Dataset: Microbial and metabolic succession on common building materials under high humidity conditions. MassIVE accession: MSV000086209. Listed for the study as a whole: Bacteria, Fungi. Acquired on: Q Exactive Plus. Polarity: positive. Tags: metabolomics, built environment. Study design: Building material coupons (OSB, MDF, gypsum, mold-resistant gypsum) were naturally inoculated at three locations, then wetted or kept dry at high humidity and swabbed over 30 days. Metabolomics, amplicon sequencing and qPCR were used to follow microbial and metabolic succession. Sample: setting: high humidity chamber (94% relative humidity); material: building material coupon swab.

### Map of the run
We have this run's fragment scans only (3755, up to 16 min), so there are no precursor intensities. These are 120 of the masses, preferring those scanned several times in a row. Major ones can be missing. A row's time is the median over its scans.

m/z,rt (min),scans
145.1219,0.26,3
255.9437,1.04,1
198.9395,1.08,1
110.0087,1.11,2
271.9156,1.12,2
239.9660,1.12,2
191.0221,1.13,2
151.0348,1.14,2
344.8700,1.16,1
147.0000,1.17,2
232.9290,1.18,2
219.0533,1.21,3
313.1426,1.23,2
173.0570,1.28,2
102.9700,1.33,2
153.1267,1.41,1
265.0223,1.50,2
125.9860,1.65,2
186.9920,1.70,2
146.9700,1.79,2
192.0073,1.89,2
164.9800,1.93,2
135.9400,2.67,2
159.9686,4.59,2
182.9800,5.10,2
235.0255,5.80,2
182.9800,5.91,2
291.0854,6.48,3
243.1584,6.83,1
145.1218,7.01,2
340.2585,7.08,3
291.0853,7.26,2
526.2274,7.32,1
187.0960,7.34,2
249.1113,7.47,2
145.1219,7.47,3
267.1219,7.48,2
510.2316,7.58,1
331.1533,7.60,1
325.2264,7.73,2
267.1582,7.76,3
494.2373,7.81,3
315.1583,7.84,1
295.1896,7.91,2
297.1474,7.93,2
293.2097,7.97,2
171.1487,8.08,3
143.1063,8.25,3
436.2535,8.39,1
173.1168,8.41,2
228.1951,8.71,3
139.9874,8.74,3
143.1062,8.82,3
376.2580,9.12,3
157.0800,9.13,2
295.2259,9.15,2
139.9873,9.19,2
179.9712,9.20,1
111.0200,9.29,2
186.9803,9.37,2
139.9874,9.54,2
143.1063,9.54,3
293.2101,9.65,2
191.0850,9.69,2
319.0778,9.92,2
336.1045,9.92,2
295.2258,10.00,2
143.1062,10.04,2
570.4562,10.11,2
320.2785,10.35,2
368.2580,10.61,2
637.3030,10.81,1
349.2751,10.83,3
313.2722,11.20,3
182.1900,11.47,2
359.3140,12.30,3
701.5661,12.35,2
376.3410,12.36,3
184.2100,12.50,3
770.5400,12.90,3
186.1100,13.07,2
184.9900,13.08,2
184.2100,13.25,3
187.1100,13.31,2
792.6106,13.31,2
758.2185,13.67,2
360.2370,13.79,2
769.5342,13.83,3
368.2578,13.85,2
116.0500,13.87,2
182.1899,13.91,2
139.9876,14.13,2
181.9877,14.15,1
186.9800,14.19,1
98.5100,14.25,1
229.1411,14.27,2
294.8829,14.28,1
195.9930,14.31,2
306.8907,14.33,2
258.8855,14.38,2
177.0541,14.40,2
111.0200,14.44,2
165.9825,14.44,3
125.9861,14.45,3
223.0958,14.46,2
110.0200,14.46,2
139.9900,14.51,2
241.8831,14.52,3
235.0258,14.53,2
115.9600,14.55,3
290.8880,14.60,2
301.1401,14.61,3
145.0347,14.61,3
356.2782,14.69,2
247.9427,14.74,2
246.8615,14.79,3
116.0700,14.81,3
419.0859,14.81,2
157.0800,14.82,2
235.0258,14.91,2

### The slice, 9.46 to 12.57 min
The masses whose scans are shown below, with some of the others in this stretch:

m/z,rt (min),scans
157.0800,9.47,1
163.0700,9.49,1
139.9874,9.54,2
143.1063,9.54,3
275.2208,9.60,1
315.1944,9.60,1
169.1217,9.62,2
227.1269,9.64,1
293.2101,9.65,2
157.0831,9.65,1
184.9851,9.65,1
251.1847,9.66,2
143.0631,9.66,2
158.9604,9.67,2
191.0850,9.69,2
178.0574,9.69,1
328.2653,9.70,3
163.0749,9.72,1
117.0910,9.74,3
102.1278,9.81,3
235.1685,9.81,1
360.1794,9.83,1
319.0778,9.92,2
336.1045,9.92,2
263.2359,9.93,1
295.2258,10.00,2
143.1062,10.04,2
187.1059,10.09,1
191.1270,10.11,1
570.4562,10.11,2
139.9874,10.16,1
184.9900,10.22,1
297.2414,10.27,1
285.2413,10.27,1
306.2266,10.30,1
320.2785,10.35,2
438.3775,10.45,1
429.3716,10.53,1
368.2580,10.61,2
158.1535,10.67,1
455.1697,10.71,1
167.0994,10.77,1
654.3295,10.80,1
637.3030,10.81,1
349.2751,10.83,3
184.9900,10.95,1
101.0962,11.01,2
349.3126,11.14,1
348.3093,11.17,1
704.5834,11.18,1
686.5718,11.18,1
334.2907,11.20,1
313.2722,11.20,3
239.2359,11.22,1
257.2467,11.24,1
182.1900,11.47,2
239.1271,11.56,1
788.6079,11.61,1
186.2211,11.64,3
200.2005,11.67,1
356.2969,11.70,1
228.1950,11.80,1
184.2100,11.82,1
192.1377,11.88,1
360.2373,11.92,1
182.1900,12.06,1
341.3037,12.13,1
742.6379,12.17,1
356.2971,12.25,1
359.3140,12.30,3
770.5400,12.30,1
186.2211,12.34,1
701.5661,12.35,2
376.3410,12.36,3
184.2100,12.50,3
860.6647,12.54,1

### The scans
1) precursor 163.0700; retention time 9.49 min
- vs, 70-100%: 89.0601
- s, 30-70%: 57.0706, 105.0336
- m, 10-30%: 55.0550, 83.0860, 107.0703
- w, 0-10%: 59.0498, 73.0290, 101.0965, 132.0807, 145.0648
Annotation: Fragments with one fitting formula: 107.0703 C4H11O3+, 89.0601 C4H9O2+, 73.0290 C3H5O2+. No confident formula. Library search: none.

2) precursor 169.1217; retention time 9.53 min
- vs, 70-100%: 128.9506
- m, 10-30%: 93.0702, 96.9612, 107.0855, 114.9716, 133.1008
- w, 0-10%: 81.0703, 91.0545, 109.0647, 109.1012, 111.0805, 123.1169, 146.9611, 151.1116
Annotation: Ion C10H17O2+, likely [M+H]+ of C10H16O2; structure open. Some main peaks are unassigned, so the spectrum may be mixed.

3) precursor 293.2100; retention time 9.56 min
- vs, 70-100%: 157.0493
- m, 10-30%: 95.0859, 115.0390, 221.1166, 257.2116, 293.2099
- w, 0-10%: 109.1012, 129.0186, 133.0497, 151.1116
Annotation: The ion is C18H29O3+. A better scan would help confirm this. Some main peaks are unassigned, so the spectrum may be mixed.

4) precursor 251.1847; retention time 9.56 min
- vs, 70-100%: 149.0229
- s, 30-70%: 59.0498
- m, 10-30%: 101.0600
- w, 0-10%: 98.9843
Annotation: Fragments with one fitting formula: 59.0498 C3H7O+. No confident formula. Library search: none.

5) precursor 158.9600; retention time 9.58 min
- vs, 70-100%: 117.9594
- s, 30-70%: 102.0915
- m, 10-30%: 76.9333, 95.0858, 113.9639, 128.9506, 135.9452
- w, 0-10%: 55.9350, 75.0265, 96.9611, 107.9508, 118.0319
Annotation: Reads as inorganic or metal-containing ion.

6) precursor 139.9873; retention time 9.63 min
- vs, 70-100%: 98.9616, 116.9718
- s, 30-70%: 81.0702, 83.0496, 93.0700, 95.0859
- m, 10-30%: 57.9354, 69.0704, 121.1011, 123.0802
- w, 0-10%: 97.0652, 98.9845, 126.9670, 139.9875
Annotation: No confident formula. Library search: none.

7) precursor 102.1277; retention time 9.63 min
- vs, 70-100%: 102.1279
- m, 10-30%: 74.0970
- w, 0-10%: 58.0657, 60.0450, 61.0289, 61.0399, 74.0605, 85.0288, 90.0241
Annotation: [M+H]+ of C6H15N, probably Triethylamine, CCN(CC)CC.
Fragment ions: 102.1279 = precursor; 74.0970 = C4H12N+; 58.0657 = C3H8N+
Structure candidates for C6H15N [M+H]+, most likely first: Triethylamine, CCN(CC)CC 80%; not listed 20%

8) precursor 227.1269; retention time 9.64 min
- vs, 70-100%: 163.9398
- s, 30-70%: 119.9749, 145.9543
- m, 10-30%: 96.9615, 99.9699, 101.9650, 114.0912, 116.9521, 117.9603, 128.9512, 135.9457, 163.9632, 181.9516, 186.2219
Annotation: The ion is C12H19O4+. A better scan would help confirm this. Some main peaks are unassigned, so the spectrum may be mixed.

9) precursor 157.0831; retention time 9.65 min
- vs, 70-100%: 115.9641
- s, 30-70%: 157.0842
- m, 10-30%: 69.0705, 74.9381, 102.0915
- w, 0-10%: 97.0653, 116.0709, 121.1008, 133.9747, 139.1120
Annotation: The ion is C6H14NaO3+. Another ion of the same compound would help confirm this. Some main peaks are unassigned, so the spectrum may be mixed.

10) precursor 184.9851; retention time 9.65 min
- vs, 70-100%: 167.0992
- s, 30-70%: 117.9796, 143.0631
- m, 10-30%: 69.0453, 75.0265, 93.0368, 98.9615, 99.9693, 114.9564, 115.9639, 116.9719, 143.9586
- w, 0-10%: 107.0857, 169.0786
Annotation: No confident formula. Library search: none.

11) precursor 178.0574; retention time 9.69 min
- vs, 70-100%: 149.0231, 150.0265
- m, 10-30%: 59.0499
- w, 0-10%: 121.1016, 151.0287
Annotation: Neutral losses: C2H4 to 150.0265. No confident formula. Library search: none.

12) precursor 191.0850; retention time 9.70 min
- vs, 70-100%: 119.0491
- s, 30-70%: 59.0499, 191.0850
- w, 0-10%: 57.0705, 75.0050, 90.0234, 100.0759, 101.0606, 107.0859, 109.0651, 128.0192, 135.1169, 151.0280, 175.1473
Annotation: Fragments with one fitting formula: 100.0759 C5H10NO+, 59.0499 C3H7O+. No confident formula. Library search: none.

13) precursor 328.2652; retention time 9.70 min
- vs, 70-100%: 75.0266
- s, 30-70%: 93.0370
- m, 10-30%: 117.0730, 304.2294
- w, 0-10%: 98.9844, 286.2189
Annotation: Tentative formulas, best first: C19H38NOS+, score 0.32. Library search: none.

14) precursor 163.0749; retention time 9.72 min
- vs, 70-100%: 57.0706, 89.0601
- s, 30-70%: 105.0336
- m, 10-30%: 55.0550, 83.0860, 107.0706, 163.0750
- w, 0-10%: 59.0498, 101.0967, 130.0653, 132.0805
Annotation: The ion is C10H11O2+. Possibly formed in the source.

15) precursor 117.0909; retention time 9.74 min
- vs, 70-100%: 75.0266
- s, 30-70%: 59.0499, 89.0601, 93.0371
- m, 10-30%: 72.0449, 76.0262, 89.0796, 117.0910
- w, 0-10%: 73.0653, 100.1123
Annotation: The ion is C6H13O2+. Possibly formed in the source. Some main peaks are unassigned, so the spectrum may be mixed.

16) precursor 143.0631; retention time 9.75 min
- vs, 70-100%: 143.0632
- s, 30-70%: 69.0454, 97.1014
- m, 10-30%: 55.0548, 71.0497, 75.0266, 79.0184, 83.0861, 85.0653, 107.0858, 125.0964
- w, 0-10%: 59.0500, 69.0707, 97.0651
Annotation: Best ion formula, uncertain: C6H11N2S+. The call may need more than this one scan.

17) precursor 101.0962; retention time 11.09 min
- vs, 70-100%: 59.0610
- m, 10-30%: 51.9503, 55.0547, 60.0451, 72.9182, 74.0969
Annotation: Best ion formula, uncertain: C6H13O+. A better scan would help confirm this. Some main peaks are unassigned, so the spectrum may be mixed.

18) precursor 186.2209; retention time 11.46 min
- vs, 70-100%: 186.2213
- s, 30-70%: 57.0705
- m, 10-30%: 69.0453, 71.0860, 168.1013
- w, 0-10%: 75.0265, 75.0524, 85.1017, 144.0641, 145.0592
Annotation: The ion is C12H28N+.
Fragment ions: 186.2213 = precursor; 85.1017 = C6H13+; 71.0860 = C5H11+; 57.0705 = C4H9+

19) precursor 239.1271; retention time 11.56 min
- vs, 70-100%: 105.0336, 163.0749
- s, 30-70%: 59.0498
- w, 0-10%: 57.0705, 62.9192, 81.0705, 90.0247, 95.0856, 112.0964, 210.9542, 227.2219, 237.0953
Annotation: Ion C13H19O4+, likely [M+H]+ of C13H18O4; structure open.
Fragment ions: 163.0749 = C10H11O2+; 105.0336 = C7H5O+; 95.0856 = C7H11+; 81.0705 = C6H9+; 59.0498 = C3H7O+; 57.0705 = C4H9+
Structure candidates for C13H18O4 [M+H]+, most likely first: 2-[2-(2-methoxyethoxy)ethoxy]-1-phenylethanone, COCCOCCOCC(=O)c1ccccc1 14%; 1-(2-hydroxypropoxy)propan-2-yl benzoate, CC(O)COCC(C)OC(=O)c1ccccc1 9%; not listed 77%

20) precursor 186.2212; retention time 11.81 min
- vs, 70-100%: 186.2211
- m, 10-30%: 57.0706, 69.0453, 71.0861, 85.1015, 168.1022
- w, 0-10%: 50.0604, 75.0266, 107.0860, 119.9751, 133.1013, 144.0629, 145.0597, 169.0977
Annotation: The ion is C12H28N+. Likely class: Organonitrogen compounds.
Fragment ions: 186.2211 = precursor; 85.1015 = C6H13+; 71.0861 = C5H11+; 57.0706 = C4H9+

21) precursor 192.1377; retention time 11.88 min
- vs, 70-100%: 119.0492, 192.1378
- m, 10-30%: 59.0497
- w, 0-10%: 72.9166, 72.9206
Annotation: The ion is C12H18NO+.
Fragment ions: 192.1378 = precursor; 119.0492 = C8H7O+; 59.0497 = C3H7O+

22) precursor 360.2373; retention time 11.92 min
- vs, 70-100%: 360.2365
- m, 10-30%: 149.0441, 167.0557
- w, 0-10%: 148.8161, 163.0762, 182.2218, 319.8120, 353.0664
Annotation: Reads as siloxane background ion. A better scan would help confirm this.

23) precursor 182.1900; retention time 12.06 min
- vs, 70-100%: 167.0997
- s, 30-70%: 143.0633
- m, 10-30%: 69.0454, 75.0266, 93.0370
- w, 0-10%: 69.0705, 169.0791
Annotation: The ion is C12H24N+. Some main peaks are unassigned, so the spectrum may be mixed.

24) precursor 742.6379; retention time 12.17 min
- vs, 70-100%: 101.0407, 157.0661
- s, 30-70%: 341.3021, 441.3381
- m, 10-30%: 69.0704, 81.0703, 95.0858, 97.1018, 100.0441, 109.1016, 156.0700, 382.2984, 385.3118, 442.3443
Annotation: Fragments with one fitting formula: 109.1016 C8H13+, 97.1018 C7H13+, 95.0858 C7H11+, 81.0703 C6H9+, 69.0704 C5H9+. No confident formula. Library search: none.

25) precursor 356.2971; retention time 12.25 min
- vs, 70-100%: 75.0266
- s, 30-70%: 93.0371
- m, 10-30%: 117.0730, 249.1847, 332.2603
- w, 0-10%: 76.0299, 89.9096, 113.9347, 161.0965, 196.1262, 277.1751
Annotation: Best ion formula, uncertain: C21H42NOS+.
Fragment ions: 117.0730 = C6H13S+; 93.0371 = C3H9OS+; 75.0266 = C3H7S+

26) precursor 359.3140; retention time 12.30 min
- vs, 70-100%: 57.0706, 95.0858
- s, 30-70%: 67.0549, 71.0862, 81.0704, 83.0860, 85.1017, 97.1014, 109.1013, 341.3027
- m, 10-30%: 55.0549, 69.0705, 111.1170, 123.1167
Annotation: MG 18:0, C21H42O4, [M+H]+ (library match).
Fragment ions: 123.1167 = C9H15+; 111.1170 = C8H15+; 109.1013 = C8H13+; 97.1014 = C7H13+; 95.0858 = C7H11+; 85.1017 = C6H13+; 83.0860 = C6H11+; 81.0704 = C6H9+; 71.0862 = C5H11+; 69.0705 = C5H9+; 67.0549 = C5H7+; 57.0706 = C4H9+; 55.0549 = C4H7+

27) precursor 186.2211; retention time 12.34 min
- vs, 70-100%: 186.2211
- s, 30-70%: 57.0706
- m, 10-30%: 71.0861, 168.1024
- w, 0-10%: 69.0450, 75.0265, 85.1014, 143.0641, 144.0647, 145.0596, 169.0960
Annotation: The ion is C12H28N+. Likely class: Organonitrogen compounds.
Fragment ions: 186.2211 = precursor; 85.1014 = C6H13+; 71.0861 = C5H11+; 57.0706 = C4H9+

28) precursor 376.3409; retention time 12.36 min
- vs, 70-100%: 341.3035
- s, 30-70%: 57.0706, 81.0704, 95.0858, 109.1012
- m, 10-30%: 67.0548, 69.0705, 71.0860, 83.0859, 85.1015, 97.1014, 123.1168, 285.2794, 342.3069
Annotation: Comes out with scan 26, and together they fit one molecule, C21H42O4, as [M+H]+ there and [M+NH4]+ here. [M+NH4]+ of C21H42O4. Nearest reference: MG 18:0; the fit is partial.
Fragment ions: 341.3035 = C21H41O3+; 285.2794 = C18H37O2+; 123.1168 = C9H15+; 109.1012 = C8H13+; 97.1014 = C7H13+; 95.0858 = C7H11+; 85.1015 = C6H13+; 83.0859 = C6H11+; 81.0704 = C6H9+; 71.0860 = C5H11+

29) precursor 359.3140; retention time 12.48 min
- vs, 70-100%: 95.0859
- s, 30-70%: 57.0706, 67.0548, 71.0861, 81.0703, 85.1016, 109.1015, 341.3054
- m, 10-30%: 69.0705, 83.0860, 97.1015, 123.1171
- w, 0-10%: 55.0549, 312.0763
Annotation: [M+H]+ of MG 18:0, C21H42O4; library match, given at the level the spectrum supports.
Fragment ions: 341.3054 = C21H41O3+; 123.1171 = C9H15+; 109.1015 = C8H13+; 97.1015 = C7H13+; 95.0859 = C7H11+; 85.1016 = C6H13+; 83.0860 = C6H11+; 81.0703 = C6H9+; 71.0861 = C5H11+; 69.0705 = C5H9+; 67.0548 = C5H7+; 57.0706 = C4H9+; 55.0549 = C4H7+

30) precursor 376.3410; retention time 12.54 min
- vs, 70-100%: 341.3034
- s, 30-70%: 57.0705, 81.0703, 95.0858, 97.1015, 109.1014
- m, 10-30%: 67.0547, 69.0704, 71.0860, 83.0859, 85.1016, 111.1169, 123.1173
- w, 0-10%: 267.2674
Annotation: This mass peaks at the same time as that of scan 26, and the two masses fit one molecule, C21H42O4, as [M+H]+ there and [M+NH4]+ here. Tentative: MG 18:0 (C21H42O4, [M+NH4]+).
Fragment ions: 341.3034 = C21H41O3+; 267.2674 = C18H35O+; 123.1173 = C9H15+; 111.1169 = C8H15+; 109.1014 = C8H13+; 97.1015 = C7H13+; 95.0858 = C7H11+; 85.1016 = C6H13+; 83.0859 = C6H11+; 81.0703 = C6H9+; 71.0860 = C5H11+

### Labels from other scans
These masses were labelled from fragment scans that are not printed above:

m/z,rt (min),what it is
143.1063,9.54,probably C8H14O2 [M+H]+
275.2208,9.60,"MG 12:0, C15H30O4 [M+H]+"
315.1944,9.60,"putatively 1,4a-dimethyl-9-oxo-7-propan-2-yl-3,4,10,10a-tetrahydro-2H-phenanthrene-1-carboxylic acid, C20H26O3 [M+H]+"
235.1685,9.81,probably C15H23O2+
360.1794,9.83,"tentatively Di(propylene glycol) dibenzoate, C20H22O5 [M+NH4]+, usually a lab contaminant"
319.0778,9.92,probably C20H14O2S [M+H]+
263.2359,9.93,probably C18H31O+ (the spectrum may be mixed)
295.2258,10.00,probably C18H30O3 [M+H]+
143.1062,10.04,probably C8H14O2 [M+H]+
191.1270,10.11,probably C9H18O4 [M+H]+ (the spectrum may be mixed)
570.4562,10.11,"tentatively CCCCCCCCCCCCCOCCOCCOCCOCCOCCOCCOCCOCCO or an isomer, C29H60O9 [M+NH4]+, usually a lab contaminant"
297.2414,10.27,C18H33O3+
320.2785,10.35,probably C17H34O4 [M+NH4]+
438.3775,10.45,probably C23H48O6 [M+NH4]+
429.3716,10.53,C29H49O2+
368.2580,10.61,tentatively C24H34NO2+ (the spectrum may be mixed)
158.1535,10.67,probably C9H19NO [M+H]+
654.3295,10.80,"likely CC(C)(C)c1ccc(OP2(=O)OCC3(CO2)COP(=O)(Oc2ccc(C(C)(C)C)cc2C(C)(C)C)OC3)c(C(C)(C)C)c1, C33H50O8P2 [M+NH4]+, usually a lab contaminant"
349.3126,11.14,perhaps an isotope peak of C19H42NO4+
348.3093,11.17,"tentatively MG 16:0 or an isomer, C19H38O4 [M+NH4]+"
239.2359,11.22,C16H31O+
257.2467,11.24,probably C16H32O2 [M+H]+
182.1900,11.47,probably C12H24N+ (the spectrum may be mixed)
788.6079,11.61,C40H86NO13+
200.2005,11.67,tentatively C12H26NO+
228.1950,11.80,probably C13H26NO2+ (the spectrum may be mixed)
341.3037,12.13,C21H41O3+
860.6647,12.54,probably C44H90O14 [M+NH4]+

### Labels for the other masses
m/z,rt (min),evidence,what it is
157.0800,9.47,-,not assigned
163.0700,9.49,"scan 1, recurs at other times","not assigned (perhaps background, or a peak's tail)"
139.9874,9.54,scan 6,not assigned
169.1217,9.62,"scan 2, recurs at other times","probably C10H16O2 [M+H]+ (the spectrum may be mixed) (perhaps background, or a peak's tail)"
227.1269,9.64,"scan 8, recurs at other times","probably C12H19O4+ (the spectrum may be mixed) (perhaps background, or a peak's tail)"
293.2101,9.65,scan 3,probably C18H29O3+ (the spectrum may be mixed)
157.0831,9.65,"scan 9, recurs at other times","probably C6H14NaO3+ (the spectrum may be mixed) (perhaps background, or a peak's tail)"
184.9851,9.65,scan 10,not assigned
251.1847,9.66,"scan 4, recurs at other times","not assigned (perhaps background, or a peak's tail)"
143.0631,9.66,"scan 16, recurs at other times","tentatively C6H11N2S+ (perhaps background, or a peak's tail)"
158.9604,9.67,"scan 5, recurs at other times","probably an inorganic or metal-containing ion (perhaps background, or a peak's tail)"
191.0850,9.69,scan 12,not assigned
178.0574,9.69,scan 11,not assigned
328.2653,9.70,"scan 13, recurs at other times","not assigned (perhaps background, or a peak's tail)"
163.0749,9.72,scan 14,probably C10H11O2+
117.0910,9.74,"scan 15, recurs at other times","probably C6H13O2+ (the spectrum may be mixed) (perhaps background, or a peak's tail)"
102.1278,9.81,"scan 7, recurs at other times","likely Triethylamine, C6H15N [M+H]+, usually a lab contaminant (perhaps background, or a peak's tail)"
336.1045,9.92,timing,probably [M+NH4]+ of the molecule that gives 319.0778 (C20H14O2S)
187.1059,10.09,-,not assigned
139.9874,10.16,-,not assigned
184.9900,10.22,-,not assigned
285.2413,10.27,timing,probably [M+H-H2O]+ of the molecule that gives 320.2785 (C17H34O4)
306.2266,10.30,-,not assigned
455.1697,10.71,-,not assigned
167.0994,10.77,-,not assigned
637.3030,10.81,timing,"probably [M+H]+ of the molecule that gives 654.3295 (C33H50O8P2), usually a lab contaminant"
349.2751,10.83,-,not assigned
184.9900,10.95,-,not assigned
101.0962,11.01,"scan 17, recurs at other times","tentatively C6H13O+ (the spectrum may be mixed) (perhaps background, or a peak's tail)"
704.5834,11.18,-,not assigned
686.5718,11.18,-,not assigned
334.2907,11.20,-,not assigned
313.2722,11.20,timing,probably [M+H-H2O]+ of the molecule that gives 348.3093 (tentatively MG 16:0 or an isomer)
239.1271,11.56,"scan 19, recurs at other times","probably C13H18O4 [M+H]+ (perhaps background, or a peak's tail)"
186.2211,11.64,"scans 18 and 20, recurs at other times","C12H28N+ (perhaps background, or a peak's tail)"
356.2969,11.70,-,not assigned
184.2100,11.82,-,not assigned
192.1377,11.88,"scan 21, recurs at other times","C12H18NO+ (perhaps background, or a peak's tail)"
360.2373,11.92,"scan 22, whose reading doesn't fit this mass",not assigned
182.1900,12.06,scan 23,probably C12H24N+ (the spectrum may be mixed)
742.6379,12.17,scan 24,not assigned
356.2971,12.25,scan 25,tentatively C21H42NOS+
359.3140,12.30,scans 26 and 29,"putatively MG 18:0, C21H42O4 [M+H]+"
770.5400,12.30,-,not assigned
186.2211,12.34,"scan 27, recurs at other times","C12H28N+ (perhaps background, or a peak's tail)"
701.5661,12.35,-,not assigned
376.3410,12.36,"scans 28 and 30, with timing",probably [M+NH4]+ of the molecule that gives 359.3140 (putatively MG 18:0)
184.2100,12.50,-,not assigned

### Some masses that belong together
- At 9.92 min, 2 masses probably come from one molecule, C20H14O2S: 319.0778 [M+H]+ and 336.1045 [M+NH4]+.
- At 10.35 min, 2 masses probably come from one molecule, C17H34O4: 320.2785 [M+NH4]+ and 285.2413 [M+H-H2O]+.
- At 10.80 min, 2 masses probably come from one molecule, likely CC(C)(C)c1ccc(OP2(=O)OCC3(CO2)COP(=O)(Oc2ccc(C(C)(C)C)cc2C(C)(C)C)OC3)c(C(C)(C)C)c1 (C33H50O8P2), usually a lab contaminant: 654.3295 [M+NH4]+ and 637.3030 [M+H]+.
- At 11.17 min, 2 masses probably come from one molecule, tentatively MG 16:0 or an isomer (C19H38O4): 348.3093 [M+NH4]+ and 313.2722 [M+H-H2O]+.
- At 12.30 min, 2 masses probably come from one molecule, putatively MG 18:0 (C21H42O4): 359.3140 [M+H]+ and 376.3410 [M+NH4]+.